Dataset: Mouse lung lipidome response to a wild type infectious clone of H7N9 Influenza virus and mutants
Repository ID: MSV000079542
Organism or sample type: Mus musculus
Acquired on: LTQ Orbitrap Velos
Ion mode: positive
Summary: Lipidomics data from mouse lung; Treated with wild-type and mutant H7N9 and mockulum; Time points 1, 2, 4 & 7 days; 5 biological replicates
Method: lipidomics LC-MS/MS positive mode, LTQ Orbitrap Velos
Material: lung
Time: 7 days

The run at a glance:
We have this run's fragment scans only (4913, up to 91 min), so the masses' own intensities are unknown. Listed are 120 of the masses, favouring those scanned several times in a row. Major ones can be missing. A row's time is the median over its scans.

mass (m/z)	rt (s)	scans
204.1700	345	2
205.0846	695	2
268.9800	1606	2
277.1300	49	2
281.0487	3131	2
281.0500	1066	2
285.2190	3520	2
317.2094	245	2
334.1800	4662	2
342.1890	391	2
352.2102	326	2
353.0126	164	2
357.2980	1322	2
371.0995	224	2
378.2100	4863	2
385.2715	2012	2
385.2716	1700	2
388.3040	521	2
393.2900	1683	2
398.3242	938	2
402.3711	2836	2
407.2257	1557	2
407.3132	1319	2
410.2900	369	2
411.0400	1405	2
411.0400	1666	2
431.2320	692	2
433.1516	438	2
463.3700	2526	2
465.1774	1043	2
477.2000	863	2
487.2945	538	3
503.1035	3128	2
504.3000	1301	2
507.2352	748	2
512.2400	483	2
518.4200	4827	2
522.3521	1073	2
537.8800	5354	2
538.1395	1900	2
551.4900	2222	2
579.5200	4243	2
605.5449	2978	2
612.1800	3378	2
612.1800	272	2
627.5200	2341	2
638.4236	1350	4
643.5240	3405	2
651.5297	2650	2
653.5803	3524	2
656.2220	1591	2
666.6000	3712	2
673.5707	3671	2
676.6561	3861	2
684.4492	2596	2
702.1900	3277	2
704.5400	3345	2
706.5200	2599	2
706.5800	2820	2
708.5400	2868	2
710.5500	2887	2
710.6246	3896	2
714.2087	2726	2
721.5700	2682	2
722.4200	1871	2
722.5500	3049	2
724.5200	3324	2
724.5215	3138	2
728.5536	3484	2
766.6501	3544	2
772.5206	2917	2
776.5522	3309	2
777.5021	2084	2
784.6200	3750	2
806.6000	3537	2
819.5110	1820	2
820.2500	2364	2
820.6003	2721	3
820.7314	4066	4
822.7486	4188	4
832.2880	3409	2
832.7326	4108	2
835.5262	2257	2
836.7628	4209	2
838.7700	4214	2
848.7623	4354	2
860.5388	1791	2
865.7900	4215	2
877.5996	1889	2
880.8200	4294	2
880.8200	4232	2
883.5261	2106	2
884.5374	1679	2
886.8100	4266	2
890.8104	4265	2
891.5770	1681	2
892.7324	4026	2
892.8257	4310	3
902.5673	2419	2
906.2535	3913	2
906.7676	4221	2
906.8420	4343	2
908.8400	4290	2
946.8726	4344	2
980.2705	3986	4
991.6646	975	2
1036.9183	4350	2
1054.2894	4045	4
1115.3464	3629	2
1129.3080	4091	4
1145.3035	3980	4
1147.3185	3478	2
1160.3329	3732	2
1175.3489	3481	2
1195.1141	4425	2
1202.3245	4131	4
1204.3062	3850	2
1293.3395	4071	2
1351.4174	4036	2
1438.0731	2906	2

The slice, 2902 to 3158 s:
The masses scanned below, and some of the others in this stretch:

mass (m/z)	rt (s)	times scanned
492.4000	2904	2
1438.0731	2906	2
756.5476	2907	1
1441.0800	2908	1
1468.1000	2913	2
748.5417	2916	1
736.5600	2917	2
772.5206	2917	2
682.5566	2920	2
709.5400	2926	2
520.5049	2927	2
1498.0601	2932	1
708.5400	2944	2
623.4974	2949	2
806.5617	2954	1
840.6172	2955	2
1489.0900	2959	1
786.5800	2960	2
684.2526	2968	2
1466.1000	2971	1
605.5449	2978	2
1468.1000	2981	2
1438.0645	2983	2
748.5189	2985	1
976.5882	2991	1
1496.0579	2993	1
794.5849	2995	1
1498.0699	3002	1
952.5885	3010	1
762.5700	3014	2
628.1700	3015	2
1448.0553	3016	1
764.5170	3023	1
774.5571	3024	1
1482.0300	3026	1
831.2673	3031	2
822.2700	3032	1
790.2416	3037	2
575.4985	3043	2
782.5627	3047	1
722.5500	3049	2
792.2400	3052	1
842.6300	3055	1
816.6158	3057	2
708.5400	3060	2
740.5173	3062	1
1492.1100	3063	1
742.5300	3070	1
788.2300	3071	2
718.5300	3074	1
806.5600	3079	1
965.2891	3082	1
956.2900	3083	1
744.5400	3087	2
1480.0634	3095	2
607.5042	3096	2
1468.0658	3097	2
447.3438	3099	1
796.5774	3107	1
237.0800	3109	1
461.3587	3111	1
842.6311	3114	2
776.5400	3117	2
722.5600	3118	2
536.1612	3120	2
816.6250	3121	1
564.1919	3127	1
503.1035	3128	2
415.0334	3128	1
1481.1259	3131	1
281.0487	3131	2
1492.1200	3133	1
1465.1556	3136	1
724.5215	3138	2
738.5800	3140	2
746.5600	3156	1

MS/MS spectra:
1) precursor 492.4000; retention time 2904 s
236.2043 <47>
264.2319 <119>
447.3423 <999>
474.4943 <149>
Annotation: Mass differences fit C2H7N to 447.3423. Formula candidates: C30H54NO4+, score 0.52. The first would be C30H53NO4 as [M+H]+. If C30H54NO4+: peaks explained: 447.3423 C28H47O4+, 264.2319 C17H30NO+. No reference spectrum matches.

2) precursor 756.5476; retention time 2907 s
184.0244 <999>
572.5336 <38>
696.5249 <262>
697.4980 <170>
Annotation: Ion formula probably C42H79NO8P+. This scan alone may not settle the call.

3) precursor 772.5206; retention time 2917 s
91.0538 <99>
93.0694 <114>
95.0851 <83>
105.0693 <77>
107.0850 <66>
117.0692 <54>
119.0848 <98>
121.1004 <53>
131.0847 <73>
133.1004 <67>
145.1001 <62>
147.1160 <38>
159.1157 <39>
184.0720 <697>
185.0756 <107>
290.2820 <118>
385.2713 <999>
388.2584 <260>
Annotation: Composition C45H75NO7P+; not identified further. Class: Glycerophospholipids.
Fragment ions:
  91.0538 = C7H7+
  93.0694 = C7H9+
  95.0851 = C7H11+
  105.0693 = C8H9+
  107.0850 = C8H11+
  117.0692 = C9H9+
  119.0848 = C9H11+
  121.1004 = C9H13+
  131.0847 = C10H11+
  133.1004 = C10H13+
  145.1001 = C11H13+
  184.0720 = C5H15NO4P+
  290.2820 = C20H36N+
  388.2584 = C20H39NO4P+

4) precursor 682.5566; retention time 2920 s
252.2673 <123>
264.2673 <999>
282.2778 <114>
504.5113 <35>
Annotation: Ion C40H76NO7+, likely [M+H-H2O]+ of C40H77NO8; structure open. Class: Sphingolipids.
Fragment ions:
  252.2673 = C17H34N+
  264.2673 = C18H34N+
  282.2778 = C18H36NO+

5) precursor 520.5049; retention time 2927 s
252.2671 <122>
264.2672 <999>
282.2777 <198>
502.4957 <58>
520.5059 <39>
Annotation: Level 3: Cer 18:1;O2/16:0 | C34H67NO3 | [M+H-H2O]+. Double-bond positions are not determined.
Fragment ions:
  252.2671 = C17H34N+
  264.2672 = C18H34N+
  282.2777 = C18H36NO+
  502.4957 = C34H64NO+ (loss of H2O)
  520.5059 = C34H66NO2+ precursor

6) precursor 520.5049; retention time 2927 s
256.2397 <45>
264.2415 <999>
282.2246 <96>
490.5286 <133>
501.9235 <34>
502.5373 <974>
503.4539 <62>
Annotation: Composition C34H66NO2+; not identified further. This scan alone may not settle the call. Some main peaks are unassigned, so the spectrum may be mixed.

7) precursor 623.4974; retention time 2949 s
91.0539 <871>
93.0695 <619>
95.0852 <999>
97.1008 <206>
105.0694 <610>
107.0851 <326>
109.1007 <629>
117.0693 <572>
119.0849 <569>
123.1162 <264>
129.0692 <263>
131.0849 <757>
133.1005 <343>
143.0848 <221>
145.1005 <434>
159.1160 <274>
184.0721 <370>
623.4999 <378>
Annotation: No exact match. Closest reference: DG 36:6 ([M+H-H2O]+ 595.4721), shifted by +28.0313 (+C2H4). Ion formula C41H67O4+. The scaffold is a hypothesis.
Fragment ions:
  91.0539 = C7H7+
  93.0695 = C7H9+
  95.0852 = C7H11+
  97.1008 = C7H13+
  105.0694 = C8H9+
  107.0851 = C8H11+
  109.1007 = C8H13+
  117.0693 = C9H9+
  119.0849 = C9H11+
  123.1162 = C9H15+
  131.0849 = C10H11+
  133.1005 = C10H13+
  143.0848 = C11H11+
  145.1005 = C11H13+
  159.1160 = C12H15+
  623.4999 = C41H67O4+ precursor

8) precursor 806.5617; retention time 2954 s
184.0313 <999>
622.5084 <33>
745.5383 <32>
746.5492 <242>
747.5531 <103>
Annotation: Ion formula probably C46H81NO8P+. This scan alone may not settle the call.

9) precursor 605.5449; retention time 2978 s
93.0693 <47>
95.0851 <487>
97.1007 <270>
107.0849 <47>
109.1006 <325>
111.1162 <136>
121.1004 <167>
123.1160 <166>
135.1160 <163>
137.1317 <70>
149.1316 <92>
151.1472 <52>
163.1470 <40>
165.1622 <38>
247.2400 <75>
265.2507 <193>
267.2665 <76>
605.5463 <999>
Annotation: Ion C39H73O4+, likely [M+H-H2O]+ of C39H74O5; structure open. Class: Glycerolipids.
Fragment ions:
  93.0693 = C7H9+
  95.0851 = C7H11+
  97.1007 = C7H13+
  107.0849 = C8H11+
  109.1006 = C8H13+
  111.1162 = C8H15+
  121.1004 = C9H13+
  123.1160 = C9H15+
  135.1160 = C10H15+
  137.1317 = C10H17+
  149.1316 = C11H17+
  151.1472 = C11H19+
  163.1470 = C12H19+
  165.1622 = C12H21+
  247.2400 = C18H31+
  265.2507 = C18H33O+
  267.2665 = C18H35O+
  605.5463 = C39H73O4+ precursor

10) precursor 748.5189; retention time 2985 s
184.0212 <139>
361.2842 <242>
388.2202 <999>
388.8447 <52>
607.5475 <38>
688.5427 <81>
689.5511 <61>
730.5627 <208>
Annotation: Formula candidates: C41H76NNaO7P+, score 0.14. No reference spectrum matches.

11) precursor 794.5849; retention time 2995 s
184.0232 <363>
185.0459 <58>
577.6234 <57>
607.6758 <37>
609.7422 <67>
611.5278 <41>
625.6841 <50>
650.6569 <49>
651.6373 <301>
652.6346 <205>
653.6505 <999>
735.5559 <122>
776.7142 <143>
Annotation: Ion formula probably C42H85NO10P+. Some main peaks are unassigned, so the spectrum may be mixed.

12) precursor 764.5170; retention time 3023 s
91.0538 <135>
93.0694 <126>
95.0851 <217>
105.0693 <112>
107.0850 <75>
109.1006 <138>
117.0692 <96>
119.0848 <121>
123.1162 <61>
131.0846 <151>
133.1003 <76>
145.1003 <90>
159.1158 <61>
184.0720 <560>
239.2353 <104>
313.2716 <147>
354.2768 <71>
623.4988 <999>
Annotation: Composition C43H75NO8P+; not identified further.
Fragment ions:
  91.0538 = C7H7+
  93.0694 = C7H9+
  95.0851 = C7H11+
  105.0693 = C8H9+
  107.0850 = C8H11+
  109.1006 = C8H13+
  117.0692 = C9H9+
  119.0848 = C9H11+
  123.1162 = C9H15+
  131.0846 = C10H11+
  133.1003 = C10H13+
  145.1003 = C11H13+
  159.1158 = C12H15+
  184.0720 = C5H15NO4P+
  239.2353 = C16H31O+
  313.2716 = C19H37O3+

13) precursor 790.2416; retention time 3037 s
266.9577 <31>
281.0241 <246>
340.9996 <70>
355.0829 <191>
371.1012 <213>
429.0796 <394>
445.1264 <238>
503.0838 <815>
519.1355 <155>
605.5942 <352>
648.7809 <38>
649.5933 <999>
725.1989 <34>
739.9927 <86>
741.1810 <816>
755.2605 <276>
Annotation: Likely siloxane background ion. This scan alone may not settle the call.

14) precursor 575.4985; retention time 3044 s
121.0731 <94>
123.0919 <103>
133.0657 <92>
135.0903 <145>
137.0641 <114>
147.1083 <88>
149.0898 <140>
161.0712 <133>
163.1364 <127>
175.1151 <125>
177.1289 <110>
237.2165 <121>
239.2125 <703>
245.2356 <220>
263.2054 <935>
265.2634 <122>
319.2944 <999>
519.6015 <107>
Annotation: Composition C37H67O4+; not identified further. This scan alone may not settle the call. Some main peaks are unassigned, so the spectrum may be mixed.

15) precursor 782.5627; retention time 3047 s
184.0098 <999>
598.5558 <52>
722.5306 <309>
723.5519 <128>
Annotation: Ion formula probably C44H81NO8P+. This scan alone may not settle the call.

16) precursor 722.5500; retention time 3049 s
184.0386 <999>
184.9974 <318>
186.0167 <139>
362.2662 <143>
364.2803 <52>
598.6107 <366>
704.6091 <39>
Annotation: Ion formula probably C40H77NNaO8+. This ion alone may not settle the call.
Fragment ions:
  184.0386 = C11H6NO2+
  364.2803 = C20H39NNaO3+

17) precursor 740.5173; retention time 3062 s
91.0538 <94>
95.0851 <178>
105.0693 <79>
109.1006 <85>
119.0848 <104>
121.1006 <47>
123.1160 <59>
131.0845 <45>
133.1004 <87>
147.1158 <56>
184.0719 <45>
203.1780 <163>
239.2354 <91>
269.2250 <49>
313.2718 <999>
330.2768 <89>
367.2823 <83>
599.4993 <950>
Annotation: PE 36:4, C41H74NO8P, [M+H]+; phosphatidylethanolamine by its class-specific fragments.
Fragment ions:
  91.0538 = C7H7+
  95.0851 = C7H11+
  105.0693 = C8H9+
  109.1006 = C8H13+
  119.0848 = C9H11+
  121.1006 = C9H13+
  123.1160 = C9H15+
  131.0845 = C10H11+
  133.1004 = C10H13+
  147.1158 = C11H15+
  203.1780 = C15H23+
  239.2354 = C16H31O+
  269.2250 = C20H29+
  313.2718 = C19H37O3+
  330.2768 = C22H36NO+
  367.2823 = C22H39O4+
  599.4993 = C39H67O4+

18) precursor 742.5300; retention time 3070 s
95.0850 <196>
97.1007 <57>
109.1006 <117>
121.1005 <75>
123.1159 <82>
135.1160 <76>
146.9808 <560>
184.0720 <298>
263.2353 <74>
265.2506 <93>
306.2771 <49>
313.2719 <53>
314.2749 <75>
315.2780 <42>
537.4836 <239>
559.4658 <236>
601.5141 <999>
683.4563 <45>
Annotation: Composition C41H77NO8P+; not identified further. Class: Glycerophospholipids. This scan alone may not settle the call.
Fragment ions:
  95.0850 = C7H11+
  97.1007 = C7H13+
  109.1006 = C8H13+
  121.1005 = C9H13+
  123.1159 = C9H15+
  135.1160 = C10H15+
  184.0720 = C5H15NO4P+
  263.2353 = C18H31O+
  265.2506 = C18H33O+
  306.2771 = C20H36NO+
  313.2719 = C19H37O3+
  537.4836 = C34H65O4+
  601.5141 = C39H69O4+

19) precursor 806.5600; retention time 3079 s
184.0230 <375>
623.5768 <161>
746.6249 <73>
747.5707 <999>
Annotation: Ion formula probably C46H81NO8P+. This scan alone may not settle the call.

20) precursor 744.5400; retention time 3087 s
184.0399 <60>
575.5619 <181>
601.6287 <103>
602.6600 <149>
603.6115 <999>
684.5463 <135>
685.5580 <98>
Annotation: Ion formula probably C41H77NO8P+. What was isolated is the M+2 isotope of that ion.

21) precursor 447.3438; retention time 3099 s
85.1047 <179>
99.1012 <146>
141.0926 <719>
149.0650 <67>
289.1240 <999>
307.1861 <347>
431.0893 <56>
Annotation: Ion formula probably C28H47O4+. Some main peaks are unassigned, so the spectrum may be mixed.

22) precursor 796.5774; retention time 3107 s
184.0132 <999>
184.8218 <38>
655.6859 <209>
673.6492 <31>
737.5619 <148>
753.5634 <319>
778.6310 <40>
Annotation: Composition C45H83NO8P+; not identified further. This scan alone may not settle the call.

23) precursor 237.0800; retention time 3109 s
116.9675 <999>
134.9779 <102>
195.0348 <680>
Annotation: Likely inorganic or metal-containing ion.

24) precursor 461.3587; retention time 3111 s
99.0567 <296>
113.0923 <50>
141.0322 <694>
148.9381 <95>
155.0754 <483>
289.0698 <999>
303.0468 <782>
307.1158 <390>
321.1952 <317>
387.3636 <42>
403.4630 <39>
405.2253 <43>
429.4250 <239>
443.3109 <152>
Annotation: Ion formula probably C29H49O4+. This scan alone may not settle the call. Some main peaks are unassigned, so the spectrum may be mixed.

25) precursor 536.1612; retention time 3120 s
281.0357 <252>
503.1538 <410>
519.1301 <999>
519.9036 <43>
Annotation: Likely siloxane background ion. This scan alone may not settle the call.

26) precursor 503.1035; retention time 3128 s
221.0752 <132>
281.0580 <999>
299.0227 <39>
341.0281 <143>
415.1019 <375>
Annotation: Likely siloxane background ion. This scan alone may not settle the call.

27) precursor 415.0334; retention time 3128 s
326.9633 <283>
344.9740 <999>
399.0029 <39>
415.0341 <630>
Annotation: Likely inorganic or metal-containing ion.

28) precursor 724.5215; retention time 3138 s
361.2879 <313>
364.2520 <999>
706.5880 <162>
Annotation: Ion formula probably C41H75NO7P+. Class: Glycerophospholipids.
Fragment ions:
  361.2879 = C27H37+

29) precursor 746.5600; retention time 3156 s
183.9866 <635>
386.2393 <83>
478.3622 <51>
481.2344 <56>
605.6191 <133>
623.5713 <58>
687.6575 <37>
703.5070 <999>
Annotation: Ion formula probably C41H81NO8P+. This scan alone may not settle the call. Some main peaks are unassigned, so the spectrum may be mixed.

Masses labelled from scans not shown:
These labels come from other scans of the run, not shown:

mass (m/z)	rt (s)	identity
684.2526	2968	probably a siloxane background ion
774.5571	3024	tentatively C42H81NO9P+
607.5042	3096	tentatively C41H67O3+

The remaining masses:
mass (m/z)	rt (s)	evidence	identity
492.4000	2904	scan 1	unknown
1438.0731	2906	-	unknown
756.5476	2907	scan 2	tentatively C42H79NO8P+
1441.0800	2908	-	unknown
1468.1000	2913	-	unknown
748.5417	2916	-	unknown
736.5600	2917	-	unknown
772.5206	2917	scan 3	C45H75NO7P+
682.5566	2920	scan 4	probably C40H77NO8 [M+H-H2O]+
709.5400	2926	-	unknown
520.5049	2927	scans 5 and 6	Cer 18:1;O2/16:0, C34H67NO3 [M+H-H2O]+
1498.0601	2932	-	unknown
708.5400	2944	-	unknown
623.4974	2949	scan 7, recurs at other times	C41H67O4+ (perhaps background, or a peak's tail)
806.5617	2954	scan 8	tentatively C46H81NO8P+
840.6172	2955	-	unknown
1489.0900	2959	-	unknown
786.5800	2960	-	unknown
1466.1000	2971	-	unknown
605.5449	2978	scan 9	probably C39H74O5 [M+H-H2O]+
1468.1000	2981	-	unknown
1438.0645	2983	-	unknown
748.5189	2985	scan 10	unknown
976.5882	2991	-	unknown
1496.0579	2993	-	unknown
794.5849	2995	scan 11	tentatively C42H85NO10P+ (the spectrum may be mixed)
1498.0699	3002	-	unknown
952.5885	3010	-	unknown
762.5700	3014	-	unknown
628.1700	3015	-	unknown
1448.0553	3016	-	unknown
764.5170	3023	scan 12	C43H75NO8P+
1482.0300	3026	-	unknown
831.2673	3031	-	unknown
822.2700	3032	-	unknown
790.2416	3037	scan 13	probably a siloxane background ion
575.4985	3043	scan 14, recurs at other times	probably C37H67O4+ (the spectrum may be mixed) (perhaps background, or a peak's tail)
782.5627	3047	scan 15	tentatively C44H81NO8P+
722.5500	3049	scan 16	tentatively C40H77NNaO8+
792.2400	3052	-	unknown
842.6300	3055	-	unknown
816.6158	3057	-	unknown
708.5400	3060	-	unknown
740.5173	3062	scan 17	PE 36:4, C41H74NO8P [M+H]+
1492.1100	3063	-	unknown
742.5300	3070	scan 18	probably C41H77NO8P+
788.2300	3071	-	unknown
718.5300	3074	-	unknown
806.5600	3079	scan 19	tentatively C46H81NO8P+
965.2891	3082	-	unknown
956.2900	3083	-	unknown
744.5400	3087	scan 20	perhaps an isotope peak of C41H77NO8P+
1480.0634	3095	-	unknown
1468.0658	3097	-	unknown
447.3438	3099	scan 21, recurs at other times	tentatively C28H47O4+ (the spectrum may be mixed) (perhaps background, or a peak's tail)
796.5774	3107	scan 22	probably C45H83NO8P+
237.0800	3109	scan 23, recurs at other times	probably an inorganic or metal-containing ion (perhaps background, or a peak's tail)
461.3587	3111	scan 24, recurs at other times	tentatively C29H49O4+ (the spectrum may be mixed) (perhaps background, or a peak's tail)
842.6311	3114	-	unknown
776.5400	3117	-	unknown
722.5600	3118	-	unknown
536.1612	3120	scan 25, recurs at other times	probably a siloxane background ion (perhaps background, or a peak's tail)
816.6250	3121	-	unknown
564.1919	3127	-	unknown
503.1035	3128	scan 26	probably a siloxane background ion
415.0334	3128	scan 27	probably an inorganic or metal-containing ion
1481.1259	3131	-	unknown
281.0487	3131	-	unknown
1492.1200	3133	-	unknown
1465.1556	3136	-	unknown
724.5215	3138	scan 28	tentatively C41H75NO7P+
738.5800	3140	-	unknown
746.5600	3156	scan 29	tentatively C41H81NO8P+ (the spectrum may be mixed)